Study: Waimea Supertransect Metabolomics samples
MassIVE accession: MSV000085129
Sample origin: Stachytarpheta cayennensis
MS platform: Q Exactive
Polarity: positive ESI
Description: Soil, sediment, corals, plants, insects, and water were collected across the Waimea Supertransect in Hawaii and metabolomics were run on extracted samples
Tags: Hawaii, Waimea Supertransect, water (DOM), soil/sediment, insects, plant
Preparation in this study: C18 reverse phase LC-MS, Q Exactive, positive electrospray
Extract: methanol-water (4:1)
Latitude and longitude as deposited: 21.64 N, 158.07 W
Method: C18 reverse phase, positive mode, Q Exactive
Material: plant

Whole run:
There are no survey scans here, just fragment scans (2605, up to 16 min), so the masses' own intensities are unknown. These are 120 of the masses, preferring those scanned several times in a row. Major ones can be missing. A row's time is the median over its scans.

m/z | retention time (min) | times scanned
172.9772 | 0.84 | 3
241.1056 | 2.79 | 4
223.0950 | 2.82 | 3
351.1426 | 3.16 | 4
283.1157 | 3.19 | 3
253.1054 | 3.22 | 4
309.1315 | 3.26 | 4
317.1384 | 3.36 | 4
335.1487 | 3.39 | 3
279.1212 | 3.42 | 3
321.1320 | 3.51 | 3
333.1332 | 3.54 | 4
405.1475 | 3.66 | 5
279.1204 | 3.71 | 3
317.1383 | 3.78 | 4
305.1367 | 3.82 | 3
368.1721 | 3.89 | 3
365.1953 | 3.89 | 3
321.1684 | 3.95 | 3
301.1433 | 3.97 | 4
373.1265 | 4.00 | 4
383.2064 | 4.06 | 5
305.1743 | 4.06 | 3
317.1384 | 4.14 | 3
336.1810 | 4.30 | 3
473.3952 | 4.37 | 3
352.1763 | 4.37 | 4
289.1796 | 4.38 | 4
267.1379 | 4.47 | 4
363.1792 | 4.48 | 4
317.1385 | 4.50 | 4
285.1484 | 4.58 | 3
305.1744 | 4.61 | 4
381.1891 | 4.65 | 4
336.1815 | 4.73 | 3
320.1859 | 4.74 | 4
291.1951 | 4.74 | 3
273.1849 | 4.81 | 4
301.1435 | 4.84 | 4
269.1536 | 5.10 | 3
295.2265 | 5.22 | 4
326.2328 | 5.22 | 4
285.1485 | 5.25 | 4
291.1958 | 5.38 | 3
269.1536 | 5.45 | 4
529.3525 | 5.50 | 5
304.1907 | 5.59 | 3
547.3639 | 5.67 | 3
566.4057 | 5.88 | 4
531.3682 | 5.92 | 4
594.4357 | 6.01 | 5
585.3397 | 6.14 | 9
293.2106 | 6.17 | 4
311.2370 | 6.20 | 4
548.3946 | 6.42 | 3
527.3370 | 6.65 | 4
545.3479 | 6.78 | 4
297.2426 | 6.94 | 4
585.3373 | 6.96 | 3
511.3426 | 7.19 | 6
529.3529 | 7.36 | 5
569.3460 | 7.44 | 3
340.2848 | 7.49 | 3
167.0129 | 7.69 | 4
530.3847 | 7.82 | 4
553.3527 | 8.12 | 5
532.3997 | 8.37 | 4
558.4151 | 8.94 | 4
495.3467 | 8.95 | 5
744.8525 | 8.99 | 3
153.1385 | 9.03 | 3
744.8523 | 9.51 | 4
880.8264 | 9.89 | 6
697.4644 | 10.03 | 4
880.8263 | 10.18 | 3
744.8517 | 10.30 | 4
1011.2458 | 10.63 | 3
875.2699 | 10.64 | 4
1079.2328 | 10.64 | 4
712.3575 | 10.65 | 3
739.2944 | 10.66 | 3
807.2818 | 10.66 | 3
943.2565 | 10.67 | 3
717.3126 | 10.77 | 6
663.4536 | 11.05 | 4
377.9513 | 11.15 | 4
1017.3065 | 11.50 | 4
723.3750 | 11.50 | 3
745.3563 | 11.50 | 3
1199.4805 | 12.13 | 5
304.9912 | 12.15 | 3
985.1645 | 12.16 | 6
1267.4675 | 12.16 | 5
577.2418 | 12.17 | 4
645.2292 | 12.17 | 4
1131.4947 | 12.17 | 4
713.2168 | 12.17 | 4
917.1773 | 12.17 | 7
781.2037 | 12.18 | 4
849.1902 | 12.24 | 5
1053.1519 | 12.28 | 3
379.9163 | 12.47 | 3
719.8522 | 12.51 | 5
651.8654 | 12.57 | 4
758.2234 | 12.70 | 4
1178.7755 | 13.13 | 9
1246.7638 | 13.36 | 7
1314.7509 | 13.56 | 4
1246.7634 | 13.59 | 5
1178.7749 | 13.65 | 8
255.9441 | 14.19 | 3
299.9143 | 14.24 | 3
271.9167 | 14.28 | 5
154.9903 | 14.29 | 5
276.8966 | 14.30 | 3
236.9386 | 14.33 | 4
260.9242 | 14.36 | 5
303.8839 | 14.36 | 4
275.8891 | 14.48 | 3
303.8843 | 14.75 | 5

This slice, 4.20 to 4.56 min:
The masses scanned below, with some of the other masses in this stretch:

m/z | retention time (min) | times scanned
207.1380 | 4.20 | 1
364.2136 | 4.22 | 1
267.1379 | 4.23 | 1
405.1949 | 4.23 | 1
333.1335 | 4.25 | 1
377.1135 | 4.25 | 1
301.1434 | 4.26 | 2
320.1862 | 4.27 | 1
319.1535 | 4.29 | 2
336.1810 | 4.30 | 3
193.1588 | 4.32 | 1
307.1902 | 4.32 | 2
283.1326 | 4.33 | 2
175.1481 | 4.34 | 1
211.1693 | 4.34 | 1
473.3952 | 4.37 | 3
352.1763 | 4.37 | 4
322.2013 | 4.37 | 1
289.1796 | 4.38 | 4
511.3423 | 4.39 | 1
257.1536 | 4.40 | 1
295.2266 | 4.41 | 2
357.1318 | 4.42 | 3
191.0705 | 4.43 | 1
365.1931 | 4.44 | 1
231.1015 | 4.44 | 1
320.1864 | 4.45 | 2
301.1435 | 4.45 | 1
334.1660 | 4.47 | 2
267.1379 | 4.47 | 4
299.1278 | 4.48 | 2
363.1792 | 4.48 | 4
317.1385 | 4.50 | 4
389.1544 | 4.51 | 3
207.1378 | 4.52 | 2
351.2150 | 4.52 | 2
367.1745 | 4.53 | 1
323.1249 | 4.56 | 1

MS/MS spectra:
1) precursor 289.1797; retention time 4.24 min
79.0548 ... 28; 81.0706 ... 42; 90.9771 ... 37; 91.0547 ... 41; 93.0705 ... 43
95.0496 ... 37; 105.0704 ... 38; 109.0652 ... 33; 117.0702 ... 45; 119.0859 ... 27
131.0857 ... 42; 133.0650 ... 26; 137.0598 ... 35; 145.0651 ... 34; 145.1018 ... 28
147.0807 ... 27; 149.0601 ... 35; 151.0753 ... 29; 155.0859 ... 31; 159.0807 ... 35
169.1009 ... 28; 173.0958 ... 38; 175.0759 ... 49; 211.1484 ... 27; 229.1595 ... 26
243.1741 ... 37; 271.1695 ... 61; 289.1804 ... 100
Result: The ion is C18H25O3+.
Peak assignments: 289.1804 precursor | 271.1695 C18H23O2+ (loss of H2O) | 243.1741 C17H23O+ (loss of CH2O2) | 229.1595 C16H21O+ (loss of C2H4O2) | 211.1484 C16H19+ (loss of C2H6O3) | 175.0759 C11H11O2+ | 173.0958 C12H13O+ | 169.1009 C13H13+ | 159.0807 C11H11O+ | 155.0859 C12H11+ | 151.0753 C9H11O2+ | 149.0601 C9H9O2+ | 147.0807 C10H11O+ | 145.1018 C11H13+ | 145.0651 C10H9O+ | 137.0598 C8H9O2+ | 133.0650 C9H9O+ | 131.0857 C10H11+ | 119.0859 C9H11+ | 117.0702 C9H9+ | 109.0652 C7H9O+ | 105.0704 C8H9+ | 95.0496 C6H7O+ | 93.0705 C7H9+ | 91.0547 C7H7+ | 81.0706 C6H9+ | 79.0548 C6H7+

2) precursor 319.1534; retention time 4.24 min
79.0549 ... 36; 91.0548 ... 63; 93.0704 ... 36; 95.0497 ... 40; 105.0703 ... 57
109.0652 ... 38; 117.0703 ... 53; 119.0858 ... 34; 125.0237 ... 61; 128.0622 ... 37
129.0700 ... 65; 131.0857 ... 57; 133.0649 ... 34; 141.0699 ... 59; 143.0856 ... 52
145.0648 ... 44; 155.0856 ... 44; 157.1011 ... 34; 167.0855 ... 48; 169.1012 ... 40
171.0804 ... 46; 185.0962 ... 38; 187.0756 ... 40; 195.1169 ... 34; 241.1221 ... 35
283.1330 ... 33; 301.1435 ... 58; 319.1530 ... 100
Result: Best ion formula, uncertain: C18H23O5+.
Peak assignments: 319.1530 precursor | 301.1435 C18H21O4+ (loss of H2O) | 283.1330 C18H19O3+ (loss of 2 H2O) | 241.1221 C16H17O2+ (loss of C2H6O3) | 195.1169 C15H15+ | 187.0756 C12H11O2+ | 185.0962 C13H13O+ | 171.0804 C12H11O+ | 169.1012 C13H13+ | 167.0855 C13H11+ | 157.1011 C12H13+ | 155.0856 C12H11+ | 145.0648 C10H9O+ | 143.0856 C11H11+ | 141.0699 C11H9+ | 133.0649 C9H9O+ | 131.0857 C10H11+ | 129.0700 C10H9+ | 128.0622 C10H8+• | 125.0237 C6H5O3+ | 119.0858 C9H11+ | 117.0703 C9H9+ | 109.0652 C7H9O+ | 105.0703 C8H9+ | 95.0497 C6H7O+ | 93.0704 C7H9+ | 91.0548 C7H7+ | 79.0549 C6H7+

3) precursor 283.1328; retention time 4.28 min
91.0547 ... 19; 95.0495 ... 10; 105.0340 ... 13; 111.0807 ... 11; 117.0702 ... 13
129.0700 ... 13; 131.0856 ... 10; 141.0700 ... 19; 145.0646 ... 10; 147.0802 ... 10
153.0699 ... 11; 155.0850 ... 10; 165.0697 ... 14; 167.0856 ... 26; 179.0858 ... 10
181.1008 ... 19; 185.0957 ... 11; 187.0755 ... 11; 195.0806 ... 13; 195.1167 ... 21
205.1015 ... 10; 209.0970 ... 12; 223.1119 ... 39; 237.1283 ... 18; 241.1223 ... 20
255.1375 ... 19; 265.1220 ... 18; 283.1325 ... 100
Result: The ion is C18H19O3+.
Peak assignments: 283.1325 precursor | 265.1220 C18H17O2+ (loss of H2O) | 255.1375 C17H19O2+ (loss of CO) | 241.1223 C16H17O2+ (loss of C2H2O) | 237.1283 C17H17O+ (loss of CH2O2) | 223.1119 C16H15O+ (loss of C2H4O2) | 209.0970 C15H13O+ (loss of C3H6O2) | 205.1015 C16H13+ (loss of C2H6O3) | 195.1167 C15H15+ (loss of C3H4O3) | 195.0806 C14H11O+ (loss of C4H8O2) | 187.0755 C12H11O2+ (loss of C6H8O) | 185.0957 C13H13O+ (loss of C5H6O2) | 181.1008 C14H13+ | 179.0858 C14H11+ | 167.0856 C13H11+ | 165.0697 C13H9+ | 155.0850 C12H11+ | 153.0699 C12H9+ | 147.0802 C10H11O+ | 145.0646 C10H9O+ | 141.0700 C11H9+ | 131.0856 C10H11+ | 129.0700 C10H9+ | 117.0702 C9H9+ | 111.0807 C7H11O+ | 105.0340 C7H5O+ | 95.0495 C6H7O+ | 91.0547 C7H7+

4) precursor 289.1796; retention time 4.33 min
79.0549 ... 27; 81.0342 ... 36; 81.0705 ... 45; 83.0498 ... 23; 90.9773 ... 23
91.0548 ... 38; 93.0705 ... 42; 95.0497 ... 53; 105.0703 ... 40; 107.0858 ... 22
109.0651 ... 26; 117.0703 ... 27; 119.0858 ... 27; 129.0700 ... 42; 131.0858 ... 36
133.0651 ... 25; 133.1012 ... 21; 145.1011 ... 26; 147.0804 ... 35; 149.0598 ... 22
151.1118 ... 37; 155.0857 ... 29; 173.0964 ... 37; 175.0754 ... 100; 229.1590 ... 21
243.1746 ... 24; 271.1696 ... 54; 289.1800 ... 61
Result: The ion is C18H25O3+.
Peak assignments: 289.1800 precursor | 271.1696 C18H23O2+ (loss of H2O) | 243.1746 C17H23O+ (loss of CH2O2) | 229.1590 C16H21O+ (loss of C2H4O2) | 175.0754 C11H11O2+ | 173.0964 C12H13O+ | 155.0857 C12H11+ | 151.1118 C10H15O+ | 149.0598 C9H9O2+ | 147.0804 C10H11O+ | 145.1011 C11H13+ | 133.1012 C10H13+ | 133.0651 C9H9O+ | 131.0858 C10H11+ | 129.0700 C10H9+ | 119.0858 C9H11+ | 117.0703 C9H9+ | 109.0651 C7H9O+ | 107.0858 C8H11+ | 105.0703 C8H9+ | 95.0497 C6H7O+ | 93.0705 C7H9+ | 91.0548 C7H7+ | 83.0498 C5H7O+ | 81.0705 C6H9+ | 81.0342 C5H5O+ | 79.0549 C6H7+

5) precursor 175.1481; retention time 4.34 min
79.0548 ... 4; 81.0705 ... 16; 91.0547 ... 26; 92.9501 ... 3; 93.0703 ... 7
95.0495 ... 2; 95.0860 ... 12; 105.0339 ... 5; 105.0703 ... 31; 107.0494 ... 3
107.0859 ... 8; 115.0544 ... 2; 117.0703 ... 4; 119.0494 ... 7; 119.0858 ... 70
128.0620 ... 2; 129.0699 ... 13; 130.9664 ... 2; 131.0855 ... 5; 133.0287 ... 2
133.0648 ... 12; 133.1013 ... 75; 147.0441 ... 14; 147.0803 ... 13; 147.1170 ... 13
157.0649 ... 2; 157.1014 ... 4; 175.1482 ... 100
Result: The ion is C13H19+.
Peak assignments: 175.1482 precursor | 147.1170 C11H15+ (loss of C2H4) | 133.1013 C10H13+ (loss of C3H6) | 131.0855 C10H11+ (loss of C3H8) | 119.0858 C9H11+ (loss of C4H8) | 117.0703 C9H9+ (loss of C4H10) | 107.0859 C8H11+ (loss of C5H8) | 105.0703 C8H9+ (loss of C5H10) | 95.0860 C7H11+ (loss of C6H8) | 93.0703 C7H9+ (loss of C6H10) | 91.0547 C7H7+ (loss of C6H12) | 81.0705 C6H9+ (loss of C7H10) | 79.0548 C6H7+ (loss of C7H12)

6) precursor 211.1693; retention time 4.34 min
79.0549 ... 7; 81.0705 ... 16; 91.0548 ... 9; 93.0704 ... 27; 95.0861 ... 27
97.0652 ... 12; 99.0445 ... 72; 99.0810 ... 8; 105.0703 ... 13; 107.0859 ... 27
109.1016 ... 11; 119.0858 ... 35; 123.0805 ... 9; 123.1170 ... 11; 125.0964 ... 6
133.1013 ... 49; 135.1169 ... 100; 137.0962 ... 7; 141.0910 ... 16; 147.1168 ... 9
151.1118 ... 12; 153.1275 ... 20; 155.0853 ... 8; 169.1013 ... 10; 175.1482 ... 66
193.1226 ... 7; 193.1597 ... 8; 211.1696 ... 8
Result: Ion C13H23O2+, likely [M+H]+ of C13H22O2; structure open.
Peak assignments: 211.1696 precursor | 193.1597 C13H21O+ (loss of H2O) | 175.1482 C13H19+ (loss of 2 H2O) | 153.1275 C10H17O+ (loss of C3H6O) | 151.1118 C10H15O+ (loss of C3H8O) | 147.1168 C11H15+ | 141.0910 C8H13O2+ (loss of C5H10) | 137.0962 C9H13O+ (loss of C4H10O) | 135.1169 C10H15+ (loss of C3H8O2) | 133.1013 C10H13+ | 125.0964 C8H13O+ (loss of C5H10O) | 123.1170 C9H15+ (loss of C4H8O2) | 123.0805 C8H11O+ (loss of C5H12O) | 109.1016 C8H13+ | 107.0859 C8H11+ | 105.0703 C8H9+ | 99.0810 C6H11O+ | 99.0445 C5H7O2+ | 97.0652 C6H9O+ | 95.0861 C7H11+ | 93.0704 C7H9+ | 91.0548 C7H7+ | 81.0705 C6H9+ | 79.0549 C6H7+

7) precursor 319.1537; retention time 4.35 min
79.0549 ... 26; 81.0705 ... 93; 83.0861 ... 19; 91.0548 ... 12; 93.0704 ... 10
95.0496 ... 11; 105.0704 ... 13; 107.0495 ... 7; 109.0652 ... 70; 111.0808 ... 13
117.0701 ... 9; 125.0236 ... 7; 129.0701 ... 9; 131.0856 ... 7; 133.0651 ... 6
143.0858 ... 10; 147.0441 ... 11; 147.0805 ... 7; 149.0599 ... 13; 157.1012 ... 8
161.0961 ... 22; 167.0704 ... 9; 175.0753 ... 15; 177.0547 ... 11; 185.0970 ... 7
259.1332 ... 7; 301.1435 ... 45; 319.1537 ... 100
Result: The ion is C18H23O5+.
Peak assignments: 319.1537 precursor | 301.1435 C18H21O4+ (loss of H2O) | 259.1332 C16H19O3+ (loss of C2H4O2) | 185.0970 C13H13O+ | 177.0547 C10H9O3+ | 175.0753 C11H11O2+ | 167.0704 C9H11O3+ | 161.0961 C11H13O+ | 157.1012 C12H13+ | 149.0599 C9H9O2+ | 147.0805 C10H11O+ | 147.0441 C9H7O2+ | 143.0858 C11H11+ | 133.0651 C9H9O+ | 131.0856 C10H11+ | 129.0701 C10H9+ | 125.0236 C6H5O3+ | 117.0701 C9H9+ | 111.0808 C7H11O+ | 109.0652 C7H9O+ | 107.0495 C7H7O+ | 105.0704 C8H9+ | 95.0496 C6H7O+ | 93.0704 C7H9+ | 91.0548 C7H7+ | 83.0861 C6H11+ | 81.0705 C6H9+ | 79.0549 C6H7+

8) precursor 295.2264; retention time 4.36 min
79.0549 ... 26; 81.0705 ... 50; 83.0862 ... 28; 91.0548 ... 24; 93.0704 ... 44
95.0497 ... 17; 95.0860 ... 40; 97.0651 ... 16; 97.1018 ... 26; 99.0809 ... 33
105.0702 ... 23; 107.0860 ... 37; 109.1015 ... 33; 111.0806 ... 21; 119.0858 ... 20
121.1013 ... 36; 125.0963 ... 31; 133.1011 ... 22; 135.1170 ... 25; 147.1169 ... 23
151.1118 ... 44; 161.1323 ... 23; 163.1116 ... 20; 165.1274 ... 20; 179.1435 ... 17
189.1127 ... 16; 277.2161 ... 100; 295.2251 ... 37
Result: The ion is C18H31O3+.
Peak assignments: 295.2251 precursor | 277.2161 C18H29O2+ (loss of H2O) | 179.1435 C12H19O+ | 165.1274 C11H17O+ | 163.1116 C11H15O+ | 161.1323 C12H17+ | 151.1118 C10H15O+ | 147.1169 C11H15+ | 135.1170 C10H15+ | 133.1011 C10H13+ | 125.0963 C8H13O+ | 121.1013 C9H13+ | 119.0858 C9H11+ | 111.0806 C7H11O+ | 109.1015 C8H13+ | 107.0860 C8H11+ | 105.0702 C8H9+ | 99.0809 C6H11O+ | 97.1018 C7H13+ | 97.0651 C6H9O+ | 95.0860 C7H11+ | 95.0497 C6H7O+ | 93.0704 C7H9+ | 91.0548 C7H7+ | 83.0862 C6H11+ | 81.0705 C6H9+ | 79.0549 C6H7+

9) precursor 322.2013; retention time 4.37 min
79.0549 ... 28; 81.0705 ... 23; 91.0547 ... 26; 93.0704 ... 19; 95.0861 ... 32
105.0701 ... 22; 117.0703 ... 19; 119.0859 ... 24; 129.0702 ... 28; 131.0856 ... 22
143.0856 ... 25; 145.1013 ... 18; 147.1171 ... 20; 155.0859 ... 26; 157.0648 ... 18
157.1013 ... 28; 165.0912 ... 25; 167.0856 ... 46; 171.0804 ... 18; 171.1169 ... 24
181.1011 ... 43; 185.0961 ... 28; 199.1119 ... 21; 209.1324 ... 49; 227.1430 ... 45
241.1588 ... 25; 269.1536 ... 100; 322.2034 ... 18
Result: Ion C18H28NO4+, likely [M+NH4]+ of C18H24O4; structure open.
Peak assignments: 322.2034 precursor | 269.1536 C18H21O2+ (loss of 2 H2O + NH3) | 241.1588 C17H21O+ | 227.1430 C16H19O+ | 209.1324 C16H17+ | 171.1169 C13H15+ | 171.0804 C12H11O+ | 167.0856 C13H11+ | 165.0912 C10H13O2+ | 157.1013 C12H13+ | 157.0648 C11H9O+ | 155.0859 C12H11+ | 147.1171 C11H15+ | 145.1013 C11H13+ | 143.0856 C11H11+ | 131.0856 C10H11+ | 129.0702 C10H9+ | 119.0859 C9H11+ | 117.0703 C9H9+ | 105.0701 C8H9+ | 95.0861 C7H11+ | 93.0704 C7H9+ | 91.0547 C7H7+ | 81.0705 C6H9+ | 79.0549 C6H7+

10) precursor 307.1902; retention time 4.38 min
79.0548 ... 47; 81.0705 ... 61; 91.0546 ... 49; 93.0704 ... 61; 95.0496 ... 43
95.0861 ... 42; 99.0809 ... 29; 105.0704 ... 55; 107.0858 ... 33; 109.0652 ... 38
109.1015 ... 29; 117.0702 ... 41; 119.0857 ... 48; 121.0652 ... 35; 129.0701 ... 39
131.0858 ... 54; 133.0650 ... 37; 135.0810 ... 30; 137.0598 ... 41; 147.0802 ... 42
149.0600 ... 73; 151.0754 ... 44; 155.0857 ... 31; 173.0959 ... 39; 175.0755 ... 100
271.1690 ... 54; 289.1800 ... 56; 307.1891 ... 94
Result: Level 3: related to the [M+H]+ ion of 8-[3-oxo-2-[(E)-pent-2-enyl]cyclopenten-1-yl]octanoic acid, CCC=CCC1=C(CCCCCCCC(=O)O)CCC1=O, with +O -H2 (+13.9793 Da). 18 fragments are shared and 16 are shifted. Formula C18H26O4, [M+H]+. The link is tentative.
Peak assignments: 307.1891 precursor | 289.1800 C18H25O3+ (loss of H2O) | 271.1690 C18H23O2+ (loss of 2 H2O) | 173.0959 C12H13O+ | 155.0857 C12H11+ | 151.0754 C9H11O2+ | 149.0600 C9H9O2+ | 147.0802 C10H11O+ | 137.0598 C8H9O2+ | 135.0810 C9H11O+ | 133.0650 C9H9O+ | 131.0858 C10H11+ | 129.0701 C10H9+ | 121.0652 C8H9O+ | 119.0857 C9H11+ | 117.0702 C9H9+ | 109.1015 C8H13+ | 109.0652 C7H9O+ | 107.0858 C8H11+ | 105.0704 C8H9+ | 95.0861 C7H11+ | 95.0496 C6H7O+ | 93.0704 C7H9+ | 91.0546 C7H7+ | 81.0705 C6H9+ | 79.0548 C6H7+

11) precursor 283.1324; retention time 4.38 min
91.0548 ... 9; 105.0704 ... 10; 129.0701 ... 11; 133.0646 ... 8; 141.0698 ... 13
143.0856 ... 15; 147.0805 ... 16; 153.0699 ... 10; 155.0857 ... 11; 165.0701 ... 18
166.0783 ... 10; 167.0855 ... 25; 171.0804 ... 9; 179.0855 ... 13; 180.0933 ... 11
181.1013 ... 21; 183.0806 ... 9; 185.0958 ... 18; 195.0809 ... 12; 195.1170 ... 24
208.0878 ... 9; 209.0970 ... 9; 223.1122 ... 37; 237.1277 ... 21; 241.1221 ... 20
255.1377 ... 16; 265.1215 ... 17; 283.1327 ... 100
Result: The ion is C18H19O3+.
Peak assignments: 283.1327 precursor | 255.1377 C17H19O2+ (loss of CO) | 241.1221 C16H17O2+ (loss of C2H2O) | 237.1277 C17H17O+ (loss of CH2O2) | 223.1122 C16H15O+ (loss of C2H4O2) | 209.0970 C15H13O+ (loss of C3H6O2) | 208.0878 C15H12O+• | 195.1170 C15H15+ (loss of C3H4O3) | 195.0809 C14H11O+ (loss of C4H8O2) | 185.0958 C13H13O+ (loss of C5H6O2) | 183.0806 C13H11O+ | 181.1013 C14H13+ | 180.0933 C14H12+• | 179.0855 C14H11+ | 171.0804 C12H11O+ | 167.0855 C13H11+ | 166.0783 C13H10+• | 165.0701 C13H9+ | 155.0857 C12H11+ | 153.0699 C12H9+ | 147.0805 C10H11O+ | 143.0856 C11H11+ | 141.0698 C11H9+ | 133.0646 C9H9O+ | 129.0701 C10H9+ | 105.0704 C8H9+ | 91.0548 C7H7+

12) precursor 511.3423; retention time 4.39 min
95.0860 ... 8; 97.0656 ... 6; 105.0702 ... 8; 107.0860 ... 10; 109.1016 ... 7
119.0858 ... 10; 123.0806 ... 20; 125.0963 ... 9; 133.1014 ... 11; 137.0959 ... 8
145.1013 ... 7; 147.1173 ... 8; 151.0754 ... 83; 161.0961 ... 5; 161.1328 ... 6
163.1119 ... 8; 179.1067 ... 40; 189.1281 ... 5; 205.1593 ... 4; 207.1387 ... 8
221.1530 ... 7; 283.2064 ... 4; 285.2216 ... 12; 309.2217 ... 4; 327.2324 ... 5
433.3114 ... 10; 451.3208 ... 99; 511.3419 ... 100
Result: Best ion formula, uncertain: C32H47O5+.
Peak assignments: 511.3419 precursor | 451.3208 C30H43O3+ (loss of C2H4O2) | 433.3114 C30H41O2+ (loss of C2H6O3) | 327.2324 C22H31O2+ | 309.2217 C22H29O+ | 285.2216 C20H29O+ | 283.2064 C20H27O+ | 207.1387 C13H19O2+ | 205.1593 C14H21O+ | 189.1281 C13H17O+ | 179.1067 C11H15O2+ | 163.1119 C11H15O+ | 161.1328 C12H17+ | 161.0961 C11H13O+ | 151.0754 C9H11O2+ | 147.1173 C11H15+ | 145.1013 C11H13+ | 137.0959 C9H13O+ | 133.1014 C10H13+ | 125.0963 C8H13O+ | 123.0806 C8H11O+ | 119.0858 C9H11+ | 109.1016 C8H13+ | 107.0860 C8H11+ | 105.0702 C8H9+ | 97.0656 C6H9O+ | 95.0860 C7H11+

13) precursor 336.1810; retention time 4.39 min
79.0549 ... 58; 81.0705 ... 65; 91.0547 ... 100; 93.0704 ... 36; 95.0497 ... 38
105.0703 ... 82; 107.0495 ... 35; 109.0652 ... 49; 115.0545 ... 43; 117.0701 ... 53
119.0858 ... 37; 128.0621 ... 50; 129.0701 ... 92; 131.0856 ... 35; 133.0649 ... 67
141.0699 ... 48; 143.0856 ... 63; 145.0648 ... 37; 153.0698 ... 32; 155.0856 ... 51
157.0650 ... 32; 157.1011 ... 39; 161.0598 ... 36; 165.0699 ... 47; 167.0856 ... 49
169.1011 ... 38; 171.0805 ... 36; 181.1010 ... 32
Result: Ion C18H26NO5+, likely [M+NH4]+ of C18H22O5; structure open.
Peak assignments: 181.1010 C14H13+ | 171.0805 C12H11O+ | 169.1011 C13H13+ | 167.0856 C13H11+ | 165.0699 C13H9+ | 161.0598 C10H9O2+ | 157.1011 C12H13+ | 157.0650 C11H9O+ | 155.0856 C12H11+ | 153.0698 C12H9+ | 145.0648 C10H9O+ | 143.0856 C11H11+ | 141.0699 C11H9+ | 133.0649 C9H9O+ | 131.0856 C10H11+ | 129.0701 C10H9+ | 128.0621 C10H8+• | 119.0858 C9H11+ | 117.0701 C9H9+ | 115.0545 C9H7+ | 109.0652 C7H9O+ | 107.0495 C7H7O+ | 105.0703 C8H9+ | 95.0497 C6H7O+ | 93.0704 C7H9+ | 91.0547 C7H7+ | 81.0705 C6H9+ | 79.0549 C6H7+

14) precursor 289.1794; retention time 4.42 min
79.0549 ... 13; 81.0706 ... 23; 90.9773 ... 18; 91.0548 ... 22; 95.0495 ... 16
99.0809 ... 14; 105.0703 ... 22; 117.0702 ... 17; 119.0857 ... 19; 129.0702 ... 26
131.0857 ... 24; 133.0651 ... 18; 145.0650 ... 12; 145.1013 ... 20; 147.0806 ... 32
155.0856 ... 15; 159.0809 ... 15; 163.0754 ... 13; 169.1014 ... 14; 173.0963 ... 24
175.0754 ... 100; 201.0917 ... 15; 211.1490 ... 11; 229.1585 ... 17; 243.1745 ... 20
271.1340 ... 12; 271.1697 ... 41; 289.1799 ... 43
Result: Appears at about the same time as scan 10, and together they fit one molecule, C18H26O4, as [M+H]+ there and [M+H-H2O]+ here. The ion is then C18H25O3+.
Peak assignments: 289.1799 precursor | 271.1697 C18H23O2+ (loss of H2O) | 243.1745 C17H23O+ (loss of CH2O2) | 229.1585 C16H21O+ (loss of C2H4O2) | 211.1490 C16H19+ (loss of C2H6O3) | 201.0917 C13H13O2+ (loss of C5H12O) | 175.0754 C11H11O2+ | 173.0963 C12H13O+ | 169.1014 C13H13+ | 163.0754 C10H11O2+ | 159.0809 C11H11O+ | 155.0856 C12H11+ | 147.0806 C10H11O+ | 145.1013 C11H13+ | 145.0650 C10H9O+ | 133.0651 C9H9O+ | 131.0857 C10H11+ | 129.0702 C10H9+ | 119.0857 C9H11+ | 117.0702 C9H9+ | 105.0703 C8H9+ | 99.0809 C6H11O+ | 95.0495 C6H7O+ | 91.0548 C7H7+ | 81.0706 C6H9+ | 79.0549 C6H7+

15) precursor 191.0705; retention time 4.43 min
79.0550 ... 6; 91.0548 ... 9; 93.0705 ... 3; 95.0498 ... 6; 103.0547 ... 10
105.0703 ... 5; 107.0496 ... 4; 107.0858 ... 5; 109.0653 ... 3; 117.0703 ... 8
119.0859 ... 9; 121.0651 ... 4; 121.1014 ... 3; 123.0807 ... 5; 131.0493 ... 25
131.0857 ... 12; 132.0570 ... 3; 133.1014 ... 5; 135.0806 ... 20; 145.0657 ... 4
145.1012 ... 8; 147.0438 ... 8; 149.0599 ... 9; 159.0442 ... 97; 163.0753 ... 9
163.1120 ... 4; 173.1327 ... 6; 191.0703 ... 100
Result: The ion is C11H11O3+.
Peak assignments: 191.0703 precursor | 163.0753 C10H11O2+ (loss of CO) | 159.0442 C10H7O2+ (loss of CH4O) | 149.0599 C9H9O2+ (loss of C2H2O) | 147.0438 C9H7O2+ (loss of C2H4O) | 145.0657 C10H9O+ (loss of CH2O2) | 135.0806 C9H11O+ (loss of C2O2) | 131.0493 C9H7O+ (loss of C2H4O2) | 119.0859 C9H11+ (loss of C2O3) | 117.0703 C9H9+ (loss of C2H2O3) | 107.0858 C8H11+ (loss of C3O3) | 107.0496 C7H7O+ (loss of C4H4O2) | 105.0703 C8H9+ (loss of C3H2O3) | 103.0547 C8H7+ (loss of C3H4O3) | 95.0498 C6H7O+ (loss of C5H4O2) | 91.0548 C7H7+ | 79.0550 C6H7+

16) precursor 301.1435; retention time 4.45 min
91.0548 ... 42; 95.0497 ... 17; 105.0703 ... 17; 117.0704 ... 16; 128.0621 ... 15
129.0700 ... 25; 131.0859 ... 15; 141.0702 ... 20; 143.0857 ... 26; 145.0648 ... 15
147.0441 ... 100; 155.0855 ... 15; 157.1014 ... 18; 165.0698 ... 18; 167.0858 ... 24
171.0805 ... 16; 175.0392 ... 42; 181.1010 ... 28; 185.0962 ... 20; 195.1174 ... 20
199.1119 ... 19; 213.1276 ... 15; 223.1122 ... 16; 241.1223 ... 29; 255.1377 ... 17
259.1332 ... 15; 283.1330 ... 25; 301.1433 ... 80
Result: The ion is C18H21O4+.
Peak assignments: 301.1433 precursor | 283.1330 C18H19O3+ (loss of H2O) | 259.1332 C16H19O3+ (loss of C2H2O) | 255.1377 C17H19O2+ (loss of CH2O2) | 241.1223 C16H17O2+ (loss of C2H4O2) | 223.1122 C16H15O+ (loss of C2H6O3) | 213.1276 C15H17O+ (loss of C3H4O3) | 199.1119 C14H15O+ | 195.1174 C15H15+ | 185.0962 C13H13O+ | 181.1010 C14H13+ | 175.0392 C10H7O3+ | 171.0805 C12H11O+ | 167.0858 C13H11+ | 165.0698 C13H9+ | 157.1014 C12H13+ | 155.0855 C12H11+ | 147.0441 C9H7O2+ | 145.0648 C10H9O+ | 143.0857 C11H11+ | 141.0702 C11H9+ | 131.0859 C10H11+ | 129.0700 C10H9+ | 128.0621 C10H8+• | 117.0704 C9H9+ | 105.0703 C8H9+ | 95.0497 C6H7O+ | 91.0548 C7H7+

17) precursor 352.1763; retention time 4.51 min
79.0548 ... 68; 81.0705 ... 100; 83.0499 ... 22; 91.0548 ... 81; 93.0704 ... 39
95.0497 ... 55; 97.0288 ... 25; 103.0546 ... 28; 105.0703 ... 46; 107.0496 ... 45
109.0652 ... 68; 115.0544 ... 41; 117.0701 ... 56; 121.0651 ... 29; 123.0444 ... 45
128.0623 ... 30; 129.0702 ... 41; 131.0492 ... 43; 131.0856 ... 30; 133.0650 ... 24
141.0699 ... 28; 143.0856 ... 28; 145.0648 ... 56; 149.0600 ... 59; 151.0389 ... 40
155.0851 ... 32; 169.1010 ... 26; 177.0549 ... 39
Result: Ion C18H26NO6+, likely [M+NH4]+ of C18H22O6; structure open.
Peak assignments: 177.0549 C10H9O3+ | 169.1010 C13H13+ | 155.0851 C12H11+ | 151.0389 C8H7O3+ | 149.0600 C9H9O2+ | 145.0648 C10H9O+ | 143.0856 C11H11+ | 141.0699 C11H9+ | 133.0650 C9H9O+ | 131.0856 C10H11+ | 131.0492 C9H7O+ | 129.0702 C10H9+ | 128.0623 C10H8+• | 123.0444 C7H7O2+ | 121.0651 C8H9O+ | 117.0701 C9H9+ | 115.0544 C9H7+ | 109.0652 C7H9O+ | 107.0496 C7H7O+ | 105.0703 C8H9+ | 103.0546 C8H7+ | 97.0288 C5H5O2+ | 95.0497 C6H7O+ | 93.0704 C7H9+ | 91.0548 C7H7+ | 83.0499 C5H7O+ | 81.0705 C6H9+ | 79.0548 C6H7+

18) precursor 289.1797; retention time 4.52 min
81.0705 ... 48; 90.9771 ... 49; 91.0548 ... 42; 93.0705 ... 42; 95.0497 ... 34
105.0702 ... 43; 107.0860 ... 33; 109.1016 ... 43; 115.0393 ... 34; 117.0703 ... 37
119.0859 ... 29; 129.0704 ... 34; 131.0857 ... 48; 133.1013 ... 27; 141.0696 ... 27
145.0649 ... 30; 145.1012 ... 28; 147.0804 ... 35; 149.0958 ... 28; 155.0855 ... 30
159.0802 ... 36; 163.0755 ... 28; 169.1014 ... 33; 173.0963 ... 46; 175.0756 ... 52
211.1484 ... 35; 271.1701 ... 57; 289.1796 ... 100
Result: Appears at about the same time as scan 10, and the two masses fit one molecule, C18H26O4, as [M+H]+ there and [M+H-H2O]+ here. That would make the ion C18H25O3+.
Peak assignments: 289.1796 precursor | 271.1701 C18H23O2+ (loss of H2O) | 211.1484 C16H19+ (loss of C2H6O3) | 175.0756 C11H11O2+ | 173.0963 C12H13O+ | 169.1014 C13H13+ | 163.0755 C10H11O2+ | 159.0802 C11H11O+ | 155.0855 C12H11+ | 149.0958 C10H13O+ | 147.0804 C10H11O+ | 145.1012 C11H13+ | 145.0649 C10H9O+ | 141.0696 C11H9+ | 133.1013 C10H13+ | 131.0857 C10H11+ | 129.0704 C10H9+ | 119.0859 C9H11+ | 117.0703 C9H9+ | 115.0393 C5H7O3+ | 109.1016 C8H13+ | 107.0860 C8H11+ | 105.0702 C8H9+ | 95.0497 C6H7O+ | 93.0705 C7H9+ | 91.0548 C7H7+ | 81.0705 C6H9+

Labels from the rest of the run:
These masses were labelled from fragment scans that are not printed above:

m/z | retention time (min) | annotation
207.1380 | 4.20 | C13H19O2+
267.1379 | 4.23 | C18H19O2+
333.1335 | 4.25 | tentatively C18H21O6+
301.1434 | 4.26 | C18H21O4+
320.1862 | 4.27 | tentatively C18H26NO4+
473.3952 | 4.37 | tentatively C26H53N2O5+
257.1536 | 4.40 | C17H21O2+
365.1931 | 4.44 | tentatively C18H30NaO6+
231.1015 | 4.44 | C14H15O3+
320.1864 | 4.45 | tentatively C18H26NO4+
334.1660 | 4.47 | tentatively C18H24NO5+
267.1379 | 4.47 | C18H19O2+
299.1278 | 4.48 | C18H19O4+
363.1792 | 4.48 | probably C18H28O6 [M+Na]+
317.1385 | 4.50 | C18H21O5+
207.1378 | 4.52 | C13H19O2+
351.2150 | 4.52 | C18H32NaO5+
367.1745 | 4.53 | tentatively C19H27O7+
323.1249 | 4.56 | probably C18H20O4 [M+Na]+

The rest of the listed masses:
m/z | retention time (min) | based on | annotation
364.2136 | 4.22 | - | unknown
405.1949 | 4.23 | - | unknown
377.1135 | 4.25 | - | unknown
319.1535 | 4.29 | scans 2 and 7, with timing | probably [M+H]+ of the molecule that gives 336.1810 (C18H22O5)
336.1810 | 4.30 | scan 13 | probably C18H22O5 [M+NH4]+
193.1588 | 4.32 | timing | probably [M+H-H2O]+ of the molecule that gives 211.1693 (C13H22O2)
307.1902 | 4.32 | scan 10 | probably C18H26O4 [M+H]+
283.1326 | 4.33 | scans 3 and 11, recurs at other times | C18H19O3+ (perhaps background, or a peak's tail)
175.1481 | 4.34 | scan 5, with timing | probably [M+H-2H2O]+ of the molecule that gives 211.1693 (C13H22O2)
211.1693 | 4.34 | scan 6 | probably C13H22O2 [M+H]+
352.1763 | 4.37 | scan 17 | probably C18H22O6 [M+NH4]+
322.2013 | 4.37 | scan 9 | probably C18H24O4 [M+NH4]+
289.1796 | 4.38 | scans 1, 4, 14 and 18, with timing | probably [M+H-H2O]+ of the molecule that gives 307.1902 (C18H26O4)
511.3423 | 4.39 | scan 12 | tentatively C32H47O5+
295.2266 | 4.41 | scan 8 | C18H31O3+
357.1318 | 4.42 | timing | probably [M+Na]+ of the molecule that gives 352.1763 (C18H22O6)
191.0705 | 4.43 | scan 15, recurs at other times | C11H11O3+ (perhaps background, or a peak's tail)
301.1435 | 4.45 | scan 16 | C18H21O4+
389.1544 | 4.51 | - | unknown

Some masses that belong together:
- At 4.30 min, 2 masses probably come from one molecule, C18H22O5: 336.1810 [M+NH4]+ and 319.1535 [M+H]+.
- At 4.32 min, 2 masses probably come from one molecule, C18H26O4: 307.1902 [M+H]+ and 289.1796 [M+H-H2O]+.
- At 4.34 min, 3 masses probably come from one molecule, C13H22O2: 211.1693 [M+H]+, 193.1588 [M+H-H2O]+ and 175.1481 [M+H-2H2O]+.
- At 4.37 min, 2 masses probably come from one molecule, C18H22O6: 352.1763 [M+NH4]+ and 357.1318 [M+Na]+.